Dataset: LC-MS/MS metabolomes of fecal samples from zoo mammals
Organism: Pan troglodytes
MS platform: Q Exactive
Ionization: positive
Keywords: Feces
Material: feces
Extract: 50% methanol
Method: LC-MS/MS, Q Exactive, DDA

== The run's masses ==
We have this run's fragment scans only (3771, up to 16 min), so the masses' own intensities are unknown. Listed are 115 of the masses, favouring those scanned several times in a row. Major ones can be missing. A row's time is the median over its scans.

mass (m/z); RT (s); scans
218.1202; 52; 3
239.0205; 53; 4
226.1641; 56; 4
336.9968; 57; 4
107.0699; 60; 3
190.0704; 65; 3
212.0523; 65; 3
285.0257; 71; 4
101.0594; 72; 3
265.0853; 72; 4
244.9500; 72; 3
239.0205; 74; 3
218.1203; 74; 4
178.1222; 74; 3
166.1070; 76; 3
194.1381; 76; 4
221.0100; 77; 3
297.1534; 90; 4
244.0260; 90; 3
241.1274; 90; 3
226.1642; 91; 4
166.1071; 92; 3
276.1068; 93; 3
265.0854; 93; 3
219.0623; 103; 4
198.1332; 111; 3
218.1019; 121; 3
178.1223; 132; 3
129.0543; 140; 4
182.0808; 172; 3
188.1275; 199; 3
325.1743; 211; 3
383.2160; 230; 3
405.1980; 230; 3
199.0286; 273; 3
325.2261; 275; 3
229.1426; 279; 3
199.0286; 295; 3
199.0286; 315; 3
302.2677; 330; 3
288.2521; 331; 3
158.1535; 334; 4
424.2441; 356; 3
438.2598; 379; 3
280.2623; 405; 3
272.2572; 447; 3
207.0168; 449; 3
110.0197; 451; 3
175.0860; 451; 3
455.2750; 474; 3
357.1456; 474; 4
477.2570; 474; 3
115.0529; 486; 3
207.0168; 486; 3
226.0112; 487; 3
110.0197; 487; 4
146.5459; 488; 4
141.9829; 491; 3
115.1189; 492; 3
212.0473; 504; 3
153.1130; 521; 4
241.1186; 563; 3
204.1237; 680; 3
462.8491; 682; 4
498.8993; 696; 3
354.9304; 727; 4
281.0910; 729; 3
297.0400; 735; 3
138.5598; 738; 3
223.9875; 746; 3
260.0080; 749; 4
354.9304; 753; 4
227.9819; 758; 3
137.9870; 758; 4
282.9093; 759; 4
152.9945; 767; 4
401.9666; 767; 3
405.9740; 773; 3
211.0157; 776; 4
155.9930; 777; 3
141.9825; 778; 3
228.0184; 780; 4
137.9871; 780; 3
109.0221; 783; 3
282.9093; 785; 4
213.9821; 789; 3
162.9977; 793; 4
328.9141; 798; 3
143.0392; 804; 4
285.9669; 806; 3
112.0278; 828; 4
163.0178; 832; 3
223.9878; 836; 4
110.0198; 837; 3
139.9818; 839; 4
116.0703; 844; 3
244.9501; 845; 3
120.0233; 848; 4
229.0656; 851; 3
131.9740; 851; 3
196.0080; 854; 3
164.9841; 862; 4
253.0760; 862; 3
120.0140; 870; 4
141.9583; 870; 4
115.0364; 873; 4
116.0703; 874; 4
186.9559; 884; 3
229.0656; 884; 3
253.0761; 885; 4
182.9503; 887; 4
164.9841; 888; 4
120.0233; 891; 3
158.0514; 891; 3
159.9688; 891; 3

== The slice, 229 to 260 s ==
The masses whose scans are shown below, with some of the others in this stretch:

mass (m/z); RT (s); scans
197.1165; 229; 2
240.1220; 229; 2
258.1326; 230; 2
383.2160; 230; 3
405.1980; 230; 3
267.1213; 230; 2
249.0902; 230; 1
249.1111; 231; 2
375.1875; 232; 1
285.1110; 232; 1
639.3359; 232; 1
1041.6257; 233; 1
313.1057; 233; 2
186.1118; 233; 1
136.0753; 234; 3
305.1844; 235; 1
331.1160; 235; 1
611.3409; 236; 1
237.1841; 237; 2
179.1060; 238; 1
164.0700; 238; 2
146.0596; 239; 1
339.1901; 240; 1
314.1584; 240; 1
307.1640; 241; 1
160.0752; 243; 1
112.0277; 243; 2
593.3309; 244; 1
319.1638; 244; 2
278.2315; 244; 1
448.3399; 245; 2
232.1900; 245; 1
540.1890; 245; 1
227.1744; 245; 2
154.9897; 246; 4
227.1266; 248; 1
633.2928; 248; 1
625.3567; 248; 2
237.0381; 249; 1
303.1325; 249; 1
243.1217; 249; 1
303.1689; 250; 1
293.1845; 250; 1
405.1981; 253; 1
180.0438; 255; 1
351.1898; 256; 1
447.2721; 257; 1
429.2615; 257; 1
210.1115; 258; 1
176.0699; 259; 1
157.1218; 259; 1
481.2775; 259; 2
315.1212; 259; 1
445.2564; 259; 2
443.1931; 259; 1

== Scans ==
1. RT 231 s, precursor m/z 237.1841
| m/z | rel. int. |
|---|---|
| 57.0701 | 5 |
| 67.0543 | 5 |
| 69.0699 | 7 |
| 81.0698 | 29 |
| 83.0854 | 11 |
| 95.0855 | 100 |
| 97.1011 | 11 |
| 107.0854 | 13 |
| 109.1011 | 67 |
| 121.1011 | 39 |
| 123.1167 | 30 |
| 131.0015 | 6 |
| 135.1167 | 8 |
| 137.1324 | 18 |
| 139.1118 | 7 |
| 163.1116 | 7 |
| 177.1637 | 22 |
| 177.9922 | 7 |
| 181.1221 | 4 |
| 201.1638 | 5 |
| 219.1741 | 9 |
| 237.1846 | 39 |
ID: Ion formula C15H25O2+; adduct and structure open.
Fragment ions:
  237.1846 precursor
  219.1741 C15H23O+ loss of H2O
  201.1638 C15H21+ loss of 2 H2O
  181.1221 C11H17O2+ loss of C4H8
  177.1637 C13H21+ loss of C2H4O2
  163.1116 C11H15O+ loss of C4H10O
  139.1118 C9H15O+ loss of C6H10O
  137.1324 C10H17+
  135.1167 C10H15+
  123.1167 C9H15+
  121.1011 C9H13+
  109.1011 C8H13+
  107.0854 C8H11+
  97.1011 C7H13+
  95.0855 C7H11+
  83.0854 C6H11+
  81.0698 C6H9+
  69.0699 C5H9+
  67.0543 C5H7+
  57.0701 C4H9+

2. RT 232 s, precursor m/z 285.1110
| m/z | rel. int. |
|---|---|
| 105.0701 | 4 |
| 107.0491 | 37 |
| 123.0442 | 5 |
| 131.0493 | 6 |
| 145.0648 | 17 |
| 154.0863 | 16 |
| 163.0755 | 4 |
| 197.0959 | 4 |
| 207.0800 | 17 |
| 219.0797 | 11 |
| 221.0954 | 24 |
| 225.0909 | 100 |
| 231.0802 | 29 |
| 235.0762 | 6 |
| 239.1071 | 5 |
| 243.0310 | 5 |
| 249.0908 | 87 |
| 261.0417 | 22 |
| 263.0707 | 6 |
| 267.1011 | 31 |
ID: Ion formula C17H17O4+; adduct and structure open.
Fragment ions:
  267.1011 C17H15O3+ loss of H2O
  249.0908 C17H13O2+ loss of 2 H2O
  239.1071 C16H15O2+ loss of CH2O2
  235.0762 C16H11O2+
  231.0802 C17H11O+ loss of 3 H2O
  225.0909 C15H13O2+ loss of C2H4O2
  221.0954 C16H13O+ loss of CH2O2 + H2O
  219.0797 C16H11O+
  207.0800 C15H11O+ loss of C2H6O3
  197.0959 C14H13O+ loss of C3H4O3
  163.0755 C10H11O2+
  145.0648 C10H9O+
  131.0493 C9H7O+
  123.0442 C7H7O2+
  107.0491 C7H7O+
  105.0701 C8H9+

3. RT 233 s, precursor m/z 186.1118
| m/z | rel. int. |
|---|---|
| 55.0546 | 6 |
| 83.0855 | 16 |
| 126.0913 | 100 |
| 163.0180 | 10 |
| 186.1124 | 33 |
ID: Likely formula C9H15NO3 ([M+H]+, ion C9H16NO3+).
Fragment ions:
  186.1124 precursor
  126.0913 C7H12NO+ loss of C2H4O2
  83.0855 C6H11+
  55.0546 C4H7+

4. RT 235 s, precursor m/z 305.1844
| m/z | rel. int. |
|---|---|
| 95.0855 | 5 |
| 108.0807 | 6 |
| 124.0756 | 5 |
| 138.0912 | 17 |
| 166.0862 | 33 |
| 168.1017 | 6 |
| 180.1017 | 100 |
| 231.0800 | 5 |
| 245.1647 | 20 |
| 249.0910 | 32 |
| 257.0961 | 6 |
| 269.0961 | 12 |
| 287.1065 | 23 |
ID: Ion formula C17H25N2O3+; adduct and structure open.
Fragment ions:
  245.1647 C15H21N2O+ loss of C2H4O2
  180.1017 C10H14NO2+
  168.1017 C9H14NO2+
  166.0862 C9H12NO2+
  138.0912 C8H12NO+
  124.0756 C7H10NO+
  108.0807 C7H10N+
  95.0855 C7H11+

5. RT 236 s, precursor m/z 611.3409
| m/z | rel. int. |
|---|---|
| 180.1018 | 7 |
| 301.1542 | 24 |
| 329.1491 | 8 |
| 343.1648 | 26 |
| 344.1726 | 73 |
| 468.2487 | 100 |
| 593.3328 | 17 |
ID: Likely formula C33H46N4O7 ([M+H]+, ion C33H47N4O7+). Class: Tetrapyrroles and derivatives.
Fragment ions:
  593.3328 C33H45N4O6+ loss of H2O
  468.2487 C26H34N3O5+
  344.1726 C19H24N2O4+•
  343.1648 C19H23N2O4+
  329.1491 C18H21N2O4+
  301.1542 C17H21N2O3+
  180.1018 C10H14NO2+

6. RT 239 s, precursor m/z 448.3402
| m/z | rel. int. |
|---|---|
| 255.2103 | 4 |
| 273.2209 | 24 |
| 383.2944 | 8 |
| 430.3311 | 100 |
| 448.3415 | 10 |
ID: Ion formula C27H46NO4+; adduct and structure open. Class: Steroids and steroid derivatives.
Fragment ions:
  448.3415 precursor
  430.3311 C27H44NO3+ loss of H2O
  383.2944 C26H39O2+
  273.2209 C19H29O+
  255.2103 C19H27+

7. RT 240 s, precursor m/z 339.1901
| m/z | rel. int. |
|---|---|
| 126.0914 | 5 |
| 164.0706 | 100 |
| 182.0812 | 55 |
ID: Best ion formula, uncertain: C17H27N2O5+. Another ion of the same compound would help confirm this.
Fragment ions:
  182.0812 C9H12NO3+
  164.0706 C9H10NO2+
  126.0914 C7H12NO+

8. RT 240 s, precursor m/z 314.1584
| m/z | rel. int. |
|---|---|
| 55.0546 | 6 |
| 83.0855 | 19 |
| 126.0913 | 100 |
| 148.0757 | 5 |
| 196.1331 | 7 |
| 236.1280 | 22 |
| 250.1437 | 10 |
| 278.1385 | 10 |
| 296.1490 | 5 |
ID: Ion formula C15H24NO6+; adduct and structure open. Class: Carboxylic acids and derivatives.
Fragment ions:
  296.1490 C15H22NO5+ loss of H2O
  278.1385 C15H20NO4+ loss of 2 H2O
  250.1437 C14H20NO3+ loss of CH2O2 + H2O
  236.1280 C13H18NO3+ loss of C2H6O3
  196.1331 C11H18NO2+
  148.0757 C9H10NO+
  126.0913 C7H12NO+
  83.0855 C6H11+
  55.0546 C4H7+

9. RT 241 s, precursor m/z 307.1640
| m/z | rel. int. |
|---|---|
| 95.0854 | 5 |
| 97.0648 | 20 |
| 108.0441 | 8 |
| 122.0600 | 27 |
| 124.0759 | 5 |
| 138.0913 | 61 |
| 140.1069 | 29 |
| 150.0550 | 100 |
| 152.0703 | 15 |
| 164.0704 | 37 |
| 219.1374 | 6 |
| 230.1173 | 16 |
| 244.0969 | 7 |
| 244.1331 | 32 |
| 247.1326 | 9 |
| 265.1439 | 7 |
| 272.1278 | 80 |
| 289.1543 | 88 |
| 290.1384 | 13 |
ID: Ion formula C16H23N2O4+; adduct and structure open.
Fragment ions:
  290.1384 C16H20NO4+ loss of NH3
  289.1543 C16H21N2O3+ loss of H2O
  272.1278 C16H18NO3+ loss of H2O + NH3
  265.1439 C15H21O4+ loss of CH2N2
  247.1326 C15H19O3+ loss of CH4N2O
  244.1331 C15H18NO2+ loss of CH5NO2
  244.0969 C14H14NO3+
  230.1173 C14H16NO2+ loss of C2H7NO2
  219.1374 C14H19O2+ loss of C2H4N2O2
  164.0704 C9H10NO2+
  152.0703 C8H10NO2+
  150.0550 C8H8NO2+
  140.1069 C8H14NO+
  138.0913 C8H12NO+
  124.0759 C7H10NO+
  122.0600 C7H8NO+
  108.0441 C6H6NO+
  97.0648 C6H9O+
  95.0854 C7H11+

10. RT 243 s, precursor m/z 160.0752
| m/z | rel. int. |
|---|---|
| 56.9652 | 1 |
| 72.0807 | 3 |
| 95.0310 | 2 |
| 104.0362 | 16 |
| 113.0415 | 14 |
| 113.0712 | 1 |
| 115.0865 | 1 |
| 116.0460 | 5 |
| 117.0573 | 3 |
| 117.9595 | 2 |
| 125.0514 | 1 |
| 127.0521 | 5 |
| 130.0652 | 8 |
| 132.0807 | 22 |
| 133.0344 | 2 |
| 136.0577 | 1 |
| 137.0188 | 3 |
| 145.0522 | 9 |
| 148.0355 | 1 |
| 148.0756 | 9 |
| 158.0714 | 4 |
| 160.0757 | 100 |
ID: Ion formula C10H10NO+; adduct and structure open. Another ion of the same compound would help confirm this.
Fragment ions:
  145.0522 C9H7NO+•
  132.0807 C9H10N+ loss of CO
  130.0652 C9H8N+ loss of CH2O
  117.0573 C8H7N+•

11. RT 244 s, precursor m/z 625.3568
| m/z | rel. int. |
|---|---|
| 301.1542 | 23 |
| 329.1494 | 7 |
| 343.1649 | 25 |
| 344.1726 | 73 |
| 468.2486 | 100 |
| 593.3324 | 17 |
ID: Likely formula C34H48N4O7 ([M+H]+, ion C34H49N4O7+). Class: Tetrapyrroles and derivatives.
Fragment ions:
  593.3324 C33H45N4O6+ loss of CH4O
  468.2486 C26H34N3O5+
  344.1726 C19H24N2O4+•
  343.1649 C19H23N2O4+
  329.1494 C18H21N2O4+
  301.1542 C17H21N2O3+

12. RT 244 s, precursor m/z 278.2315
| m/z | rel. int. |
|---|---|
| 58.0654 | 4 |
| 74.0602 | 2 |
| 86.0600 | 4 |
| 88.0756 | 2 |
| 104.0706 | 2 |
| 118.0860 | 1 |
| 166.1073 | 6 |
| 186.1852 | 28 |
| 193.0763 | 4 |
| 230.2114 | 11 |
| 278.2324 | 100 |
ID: Likely formula C14H31NO4 ([M+H]+, ion C14H32NO4+). Class: Organonitrogen compounds.
Chance of each structure for C14H31NO4 [M+H]+:
  CCCCCCCC[N+]([O-])(CCO)CCOCCO (in silico), p=0.18
  3-[2,3-dihydroxypropyl(octyl)amino]propane-1,2-diol, CCCCCCCCN(CC(O)CO)CC(O)CO, p=0.04
  none of these, p=0.78
Fragment ions:
  278.2324 precursor
  230.2114 C13H28NO2+ loss of CH4O2
  186.1852 C11H24NO+ loss of C3H8O3
  166.1073 C6H16NO4+
  118.0860 C5H12NO2+
  104.0706 C4H10NO2+
  88.0756 C4H10NO+
  86.0600 C4H8NO+
  74.0602 C3H8NO+
  58.0654 C3H8N+

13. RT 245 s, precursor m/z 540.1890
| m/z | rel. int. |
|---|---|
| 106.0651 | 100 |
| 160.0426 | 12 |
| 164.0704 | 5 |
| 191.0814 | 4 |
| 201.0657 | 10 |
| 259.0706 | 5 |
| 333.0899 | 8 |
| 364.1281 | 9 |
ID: Likely formula C26H29N5O6S ([M+H]+, ion C26H30N5O6S+). Class: Peptidomimetics.
Fragment ions:
  191.0814 C10H11N2O2+
  164.0704 C9H10NO2+
  160.0426 C6H10NO2S+
  106.0651 C7H8N+

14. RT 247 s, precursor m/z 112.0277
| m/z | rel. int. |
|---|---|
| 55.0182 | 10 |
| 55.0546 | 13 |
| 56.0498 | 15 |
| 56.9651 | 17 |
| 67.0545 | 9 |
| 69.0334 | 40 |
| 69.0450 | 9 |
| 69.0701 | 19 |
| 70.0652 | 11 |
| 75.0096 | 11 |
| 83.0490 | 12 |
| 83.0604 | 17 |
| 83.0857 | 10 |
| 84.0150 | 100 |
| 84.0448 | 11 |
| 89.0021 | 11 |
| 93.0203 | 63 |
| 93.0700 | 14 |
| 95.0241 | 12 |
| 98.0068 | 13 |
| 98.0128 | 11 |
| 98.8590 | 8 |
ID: Small ions: 95.0241 C4H3N2O+, 55.0182 C3H3O+. Formula: undetermined. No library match.

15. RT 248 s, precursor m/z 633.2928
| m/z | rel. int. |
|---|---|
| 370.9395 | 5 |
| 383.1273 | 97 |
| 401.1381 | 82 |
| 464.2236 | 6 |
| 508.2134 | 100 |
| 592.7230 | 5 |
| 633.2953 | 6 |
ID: Candidate ion formulas, none certain: C39H41N2O6+, score 0.13. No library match.

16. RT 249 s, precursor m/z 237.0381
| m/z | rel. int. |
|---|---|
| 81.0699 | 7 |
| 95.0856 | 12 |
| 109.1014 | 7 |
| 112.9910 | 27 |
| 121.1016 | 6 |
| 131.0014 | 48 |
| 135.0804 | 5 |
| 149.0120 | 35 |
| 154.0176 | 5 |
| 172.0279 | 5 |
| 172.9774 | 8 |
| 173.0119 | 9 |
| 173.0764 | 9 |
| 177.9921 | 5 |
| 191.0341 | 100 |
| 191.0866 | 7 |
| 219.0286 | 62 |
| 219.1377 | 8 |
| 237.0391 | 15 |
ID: Likely formula C11H8O6 ([M+H]+, ion C11H9O6+).
Fragment ions:
  237.0391 precursor
  219.0286 C11H7O5+ loss of H2O
  191.0341 C10H7O4+ loss of CH2O2

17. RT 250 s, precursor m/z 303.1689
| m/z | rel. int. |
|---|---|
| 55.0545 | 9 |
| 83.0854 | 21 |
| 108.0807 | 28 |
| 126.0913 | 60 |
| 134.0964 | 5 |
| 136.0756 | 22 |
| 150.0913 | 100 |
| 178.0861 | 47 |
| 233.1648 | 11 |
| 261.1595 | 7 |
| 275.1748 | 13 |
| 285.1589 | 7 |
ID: Ion formula C17H23N2O3+; adduct and structure open.
Fragment ions:
  285.1589 C17H21N2O2+ loss of H2O
  275.1748 C16H23N2O2+ loss of CO
  261.1595 C15H21N2O2+ loss of C2H2O
  233.1648 C14H21N2O+ loss of C3H2O2
  178.0861 C10H12NO2+
  150.0913 C9H12NO+
  136.0756 C8H10NO+
  134.0964 C9H12N+
  126.0913 C7H12NO+
  108.0807 C7H10N+
  83.0854 C6H11+
  55.0545 C4H7+

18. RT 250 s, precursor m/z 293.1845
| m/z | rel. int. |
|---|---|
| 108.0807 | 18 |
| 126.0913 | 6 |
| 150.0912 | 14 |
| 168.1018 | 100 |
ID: Ion formula C16H25N2O3+; adduct and structure open.
Fragment ions:
  168.1018 C9H14NO2+
  150.0912 C9H12NO+
  126.0913 C7H12NO+
  108.0807 C7H10N+

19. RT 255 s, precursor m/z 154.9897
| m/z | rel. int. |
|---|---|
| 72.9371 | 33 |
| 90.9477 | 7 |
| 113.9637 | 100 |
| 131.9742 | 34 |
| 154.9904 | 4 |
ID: Likely inorganic or metal-containing ion.

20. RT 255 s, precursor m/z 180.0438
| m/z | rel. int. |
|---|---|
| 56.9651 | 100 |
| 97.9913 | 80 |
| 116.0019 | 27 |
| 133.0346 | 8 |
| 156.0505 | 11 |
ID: Likely calcium adduct ion: CaC6H10N3O+.

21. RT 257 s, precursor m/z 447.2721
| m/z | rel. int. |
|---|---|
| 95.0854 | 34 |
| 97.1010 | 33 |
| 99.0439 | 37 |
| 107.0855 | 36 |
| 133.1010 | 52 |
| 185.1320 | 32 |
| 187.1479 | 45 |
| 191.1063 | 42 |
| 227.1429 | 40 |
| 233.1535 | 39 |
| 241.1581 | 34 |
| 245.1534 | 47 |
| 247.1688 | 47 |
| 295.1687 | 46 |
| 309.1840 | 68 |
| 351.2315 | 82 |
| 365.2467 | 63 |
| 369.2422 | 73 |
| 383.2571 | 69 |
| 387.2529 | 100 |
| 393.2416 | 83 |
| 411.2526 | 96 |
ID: Ion formula C26H39O6+; adduct and structure open.
Fragment ions:
  411.2526 C26H35O4+ loss of 2 H2O
  393.2416 C26H33O3+ loss of 3 H2O
  387.2529 C24H35O4+ loss of C2H4O2
  383.2571 C25H35O3+ loss of CH2O2 + H2O
  369.2422 C24H33O3+ loss of C2H6O3
  365.2467 C25H33O2+
  351.2315 C24H31O2+
  247.1688 C16H23O2+
  245.1534 C16H21O2+
  241.1581 C17H21O+
  233.1535 C15H21O2+
  227.1429 C16H19O+
  191.1063 C12H15O2+
  187.1479 C14H19+
  185.1320 C14H17+
  133.1010 C10H13+
  107.0855 C8H11+
  99.0439 C5H7O2+
  97.1010 C7H13+
  95.0854 C7H11+

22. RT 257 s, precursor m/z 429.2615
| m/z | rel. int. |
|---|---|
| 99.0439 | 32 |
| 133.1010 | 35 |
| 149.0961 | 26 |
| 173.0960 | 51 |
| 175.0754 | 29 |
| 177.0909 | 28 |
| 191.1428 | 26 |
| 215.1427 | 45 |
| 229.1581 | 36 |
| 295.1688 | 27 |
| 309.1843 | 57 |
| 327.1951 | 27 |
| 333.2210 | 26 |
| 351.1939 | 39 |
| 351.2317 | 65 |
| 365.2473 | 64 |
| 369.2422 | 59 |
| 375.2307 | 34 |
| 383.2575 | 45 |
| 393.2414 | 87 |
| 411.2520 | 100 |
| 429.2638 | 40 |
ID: Ion formula C26H37O5+; adduct and structure open.
Fragment ions:
  429.2638 precursor
  411.2520 C26H35O4+ loss of H2O
  393.2414 C26H33O3+ loss of 2 H2O
  383.2575 C25H35O3+ loss of CH2O2
  375.2307 C26H31O2+ loss of 3 H2O
  369.2422 C24H33O3+ loss of C2H4O2
  365.2473 C25H33O2+ loss of CH2O2 + H2O
  351.2317 C24H31O2+ loss of C2H6O3
  333.2210 C24H29O+
  327.1951 C21H27O3+
  309.1843 C21H25O2+
  295.1688 C20H23O2+
  229.1581 C16H21O+
  215.1427 C15H19O+
  191.1428 C13H19O+
  177.0909 C11H13O2+
  175.0754 C11H11O2+
  173.0960 C12H13O+
  149.0961 C10H13O+
  133.1010 C10H13+
  99.0439 C5H7O2+

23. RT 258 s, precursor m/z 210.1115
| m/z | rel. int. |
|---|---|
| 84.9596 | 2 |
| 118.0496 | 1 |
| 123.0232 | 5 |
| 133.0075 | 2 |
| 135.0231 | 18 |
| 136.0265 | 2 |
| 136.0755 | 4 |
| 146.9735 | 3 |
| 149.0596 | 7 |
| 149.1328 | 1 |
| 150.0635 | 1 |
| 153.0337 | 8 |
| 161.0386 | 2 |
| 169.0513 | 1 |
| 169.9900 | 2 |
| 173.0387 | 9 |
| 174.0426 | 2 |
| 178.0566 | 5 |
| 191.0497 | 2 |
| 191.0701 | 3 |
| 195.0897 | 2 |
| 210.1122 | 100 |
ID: Best ion formula, uncertain: C11H16NO3+.

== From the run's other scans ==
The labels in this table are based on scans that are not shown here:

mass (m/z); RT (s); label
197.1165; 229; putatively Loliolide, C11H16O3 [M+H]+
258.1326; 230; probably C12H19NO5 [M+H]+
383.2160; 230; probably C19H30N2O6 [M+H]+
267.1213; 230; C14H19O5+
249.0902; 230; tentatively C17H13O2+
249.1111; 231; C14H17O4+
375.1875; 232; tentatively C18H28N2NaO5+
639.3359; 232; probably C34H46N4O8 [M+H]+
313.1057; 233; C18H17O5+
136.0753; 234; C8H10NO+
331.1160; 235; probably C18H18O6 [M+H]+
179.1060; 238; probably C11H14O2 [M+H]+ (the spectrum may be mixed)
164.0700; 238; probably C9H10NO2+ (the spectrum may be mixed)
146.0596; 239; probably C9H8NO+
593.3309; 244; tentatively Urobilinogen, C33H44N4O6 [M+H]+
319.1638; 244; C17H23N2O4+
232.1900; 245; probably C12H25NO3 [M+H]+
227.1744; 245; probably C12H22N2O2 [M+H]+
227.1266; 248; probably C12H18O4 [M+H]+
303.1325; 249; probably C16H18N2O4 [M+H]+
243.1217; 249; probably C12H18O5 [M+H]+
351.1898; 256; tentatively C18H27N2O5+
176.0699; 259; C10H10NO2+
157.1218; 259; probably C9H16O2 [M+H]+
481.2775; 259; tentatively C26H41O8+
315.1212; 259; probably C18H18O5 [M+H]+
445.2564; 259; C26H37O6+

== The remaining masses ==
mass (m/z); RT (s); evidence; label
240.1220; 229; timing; probably [M+H-H2O]+ of the molecule that gives 258.1326 (C12H19NO5)
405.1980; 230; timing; probably [M+Na]+ of the molecule that gives 383.2160 (C19H30N2O6)
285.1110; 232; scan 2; C17H17O4+
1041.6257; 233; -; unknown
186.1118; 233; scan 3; probably C9H15NO3 [M+H]+
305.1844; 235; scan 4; C17H25N2O3+
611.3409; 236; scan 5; probably C33H46N4O7 [M+H]+
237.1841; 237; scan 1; C15H25O2+
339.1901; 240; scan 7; tentatively C17H27N2O5+
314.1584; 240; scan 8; C15H24NO6+
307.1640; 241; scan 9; C16H23N2O4+
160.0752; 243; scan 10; probably C10H10NO+
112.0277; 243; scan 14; unknown
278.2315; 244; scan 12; probably C14H31NO4 [M+H]+
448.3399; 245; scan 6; C27H46NO4+
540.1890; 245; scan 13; probably C26H29N5O6S [M+H]+
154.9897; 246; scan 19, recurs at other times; probably an inorganic or metal-containing ion (perhaps background, or a peak's tail)
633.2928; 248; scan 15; unknown
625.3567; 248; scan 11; probably C34H48N4O7 [M+H]+
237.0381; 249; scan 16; probably C11H8O6 [M+H]+
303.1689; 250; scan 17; C17H23N2O3+
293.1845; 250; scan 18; C16H25N2O3+
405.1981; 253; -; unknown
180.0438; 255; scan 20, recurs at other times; probably a calcium adduct ion (perhaps background, or a peak's tail)
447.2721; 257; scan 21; C26H39O6+
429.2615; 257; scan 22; C26H37O5+
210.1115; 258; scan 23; tentatively C11H16NO3+
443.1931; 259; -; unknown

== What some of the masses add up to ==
- At 230 s, 2 masses probably come from one molecule, C12H19NO5: 258.1326 [M+H]+ and 240.1220 [M+H-H2O]+.
- At 230 s, 2 masses probably come from one molecule, C19H30N2O6: 383.2160 [M+H]+ and 405.1980 [M+Na]+.